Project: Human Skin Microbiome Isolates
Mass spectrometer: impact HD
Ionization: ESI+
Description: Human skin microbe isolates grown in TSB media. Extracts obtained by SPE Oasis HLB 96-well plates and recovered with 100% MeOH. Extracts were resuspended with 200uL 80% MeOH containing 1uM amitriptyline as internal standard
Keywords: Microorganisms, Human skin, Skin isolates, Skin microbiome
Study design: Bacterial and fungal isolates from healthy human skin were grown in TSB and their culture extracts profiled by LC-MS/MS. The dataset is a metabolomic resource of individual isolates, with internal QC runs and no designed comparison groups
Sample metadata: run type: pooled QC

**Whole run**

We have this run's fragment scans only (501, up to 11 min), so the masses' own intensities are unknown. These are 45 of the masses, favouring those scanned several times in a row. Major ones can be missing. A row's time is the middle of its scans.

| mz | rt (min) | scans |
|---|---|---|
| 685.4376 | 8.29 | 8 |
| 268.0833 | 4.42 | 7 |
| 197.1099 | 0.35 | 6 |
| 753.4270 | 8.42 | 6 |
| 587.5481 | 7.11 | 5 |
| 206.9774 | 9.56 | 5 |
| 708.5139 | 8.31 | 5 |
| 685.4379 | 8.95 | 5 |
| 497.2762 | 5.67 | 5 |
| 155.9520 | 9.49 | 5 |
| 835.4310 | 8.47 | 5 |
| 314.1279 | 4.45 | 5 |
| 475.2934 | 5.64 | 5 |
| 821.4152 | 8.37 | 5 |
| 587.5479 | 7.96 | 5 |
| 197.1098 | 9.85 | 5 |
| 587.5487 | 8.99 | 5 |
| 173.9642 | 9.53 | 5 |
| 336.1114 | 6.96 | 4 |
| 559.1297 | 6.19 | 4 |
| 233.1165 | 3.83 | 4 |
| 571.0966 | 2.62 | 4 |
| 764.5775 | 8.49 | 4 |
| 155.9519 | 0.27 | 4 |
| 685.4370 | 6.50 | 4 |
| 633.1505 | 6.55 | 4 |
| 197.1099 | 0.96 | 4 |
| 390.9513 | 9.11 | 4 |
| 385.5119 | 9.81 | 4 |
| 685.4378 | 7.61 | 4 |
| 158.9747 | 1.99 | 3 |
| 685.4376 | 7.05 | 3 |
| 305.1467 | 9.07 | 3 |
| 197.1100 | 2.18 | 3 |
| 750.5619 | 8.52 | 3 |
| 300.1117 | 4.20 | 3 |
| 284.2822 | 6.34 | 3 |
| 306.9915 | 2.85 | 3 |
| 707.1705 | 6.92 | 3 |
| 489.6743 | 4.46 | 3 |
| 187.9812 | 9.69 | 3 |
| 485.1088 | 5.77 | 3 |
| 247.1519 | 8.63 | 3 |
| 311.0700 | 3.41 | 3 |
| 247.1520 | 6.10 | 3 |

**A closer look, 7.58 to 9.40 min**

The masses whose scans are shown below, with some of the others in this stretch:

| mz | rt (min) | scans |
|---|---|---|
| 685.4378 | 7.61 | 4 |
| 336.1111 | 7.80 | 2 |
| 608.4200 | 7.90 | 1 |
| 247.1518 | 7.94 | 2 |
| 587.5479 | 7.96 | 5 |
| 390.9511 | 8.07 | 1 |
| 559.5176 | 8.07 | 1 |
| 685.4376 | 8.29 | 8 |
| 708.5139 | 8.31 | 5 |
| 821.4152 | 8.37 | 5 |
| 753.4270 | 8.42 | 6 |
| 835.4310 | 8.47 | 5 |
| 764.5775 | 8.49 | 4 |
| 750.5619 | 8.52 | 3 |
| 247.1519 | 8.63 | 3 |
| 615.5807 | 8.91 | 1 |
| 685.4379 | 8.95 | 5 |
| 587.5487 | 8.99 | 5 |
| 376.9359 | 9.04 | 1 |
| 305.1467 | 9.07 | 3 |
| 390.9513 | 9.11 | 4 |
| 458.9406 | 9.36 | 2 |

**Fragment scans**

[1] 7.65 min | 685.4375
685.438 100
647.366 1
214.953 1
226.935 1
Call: The ion is C42H63NaO4P+. This ion alone may not settle the call.

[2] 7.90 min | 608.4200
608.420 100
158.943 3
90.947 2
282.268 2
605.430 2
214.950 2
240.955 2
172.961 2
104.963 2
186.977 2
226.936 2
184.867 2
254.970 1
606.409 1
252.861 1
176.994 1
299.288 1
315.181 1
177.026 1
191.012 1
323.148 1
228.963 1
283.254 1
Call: Best ion formula, uncertain: C31H64NO6P2+. A better scan would help confirm this.

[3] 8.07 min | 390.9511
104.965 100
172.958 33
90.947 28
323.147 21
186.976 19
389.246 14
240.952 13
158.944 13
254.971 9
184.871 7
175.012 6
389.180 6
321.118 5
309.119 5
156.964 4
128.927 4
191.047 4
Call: Likely inorganic or metal-containing ion. Estimated probability 0.80.

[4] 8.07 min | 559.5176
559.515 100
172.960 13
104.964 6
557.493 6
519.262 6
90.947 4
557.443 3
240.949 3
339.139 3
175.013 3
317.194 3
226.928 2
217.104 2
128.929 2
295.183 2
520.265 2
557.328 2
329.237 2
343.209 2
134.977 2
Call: Likely inorganic or metal-containing ion. A better scan would help confirm this. Estimated probability 0.75.

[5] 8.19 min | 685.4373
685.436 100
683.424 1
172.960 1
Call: The ion is C42H63NaO4P+. This ion alone may not settle the call.

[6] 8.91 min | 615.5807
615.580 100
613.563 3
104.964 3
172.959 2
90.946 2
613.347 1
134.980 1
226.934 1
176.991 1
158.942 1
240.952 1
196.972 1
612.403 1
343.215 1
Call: Likely inorganic or metal-containing ion. Estimated probability 0.80.

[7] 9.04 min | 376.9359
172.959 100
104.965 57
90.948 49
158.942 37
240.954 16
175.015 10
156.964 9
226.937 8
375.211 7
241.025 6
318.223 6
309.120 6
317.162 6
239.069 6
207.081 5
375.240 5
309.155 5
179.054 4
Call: Likely inorganic or metal-containing ion. Estimated probability 0.80.

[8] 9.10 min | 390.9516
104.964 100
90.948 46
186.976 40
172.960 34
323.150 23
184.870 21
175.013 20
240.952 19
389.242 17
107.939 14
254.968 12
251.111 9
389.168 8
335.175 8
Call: Likely inorganic or metal-containing ion. Estimated probability 0.80.

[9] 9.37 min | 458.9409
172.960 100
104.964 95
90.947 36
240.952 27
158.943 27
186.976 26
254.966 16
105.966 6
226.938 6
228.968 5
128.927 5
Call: Likely inorganic or metal-containing ion. Estimated probability 0.80.

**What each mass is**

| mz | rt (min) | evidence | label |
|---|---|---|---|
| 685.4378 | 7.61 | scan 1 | probably C42H63NaO4P+ |
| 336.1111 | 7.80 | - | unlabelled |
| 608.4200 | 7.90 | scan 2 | tentatively C31H64NO6P2+ |
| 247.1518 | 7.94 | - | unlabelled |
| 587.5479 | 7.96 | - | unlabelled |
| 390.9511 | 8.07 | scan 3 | probably an inorganic or metal-containing ion |
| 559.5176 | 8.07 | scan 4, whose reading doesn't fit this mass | unlabelled |
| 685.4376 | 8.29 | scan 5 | probably C42H63NaO4P+ |
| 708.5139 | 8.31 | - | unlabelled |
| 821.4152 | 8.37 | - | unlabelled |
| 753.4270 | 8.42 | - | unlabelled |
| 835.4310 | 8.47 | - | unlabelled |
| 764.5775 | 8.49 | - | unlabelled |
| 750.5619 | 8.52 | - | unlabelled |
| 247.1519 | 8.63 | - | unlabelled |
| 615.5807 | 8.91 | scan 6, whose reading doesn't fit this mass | unlabelled |
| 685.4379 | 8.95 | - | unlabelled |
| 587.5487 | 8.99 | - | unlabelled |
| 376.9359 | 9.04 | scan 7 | probably an inorganic or metal-containing ion |
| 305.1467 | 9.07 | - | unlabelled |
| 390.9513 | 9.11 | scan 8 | probably an inorganic or metal-containing ion |
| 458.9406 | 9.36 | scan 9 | probably an inorganic or metal-containing ion |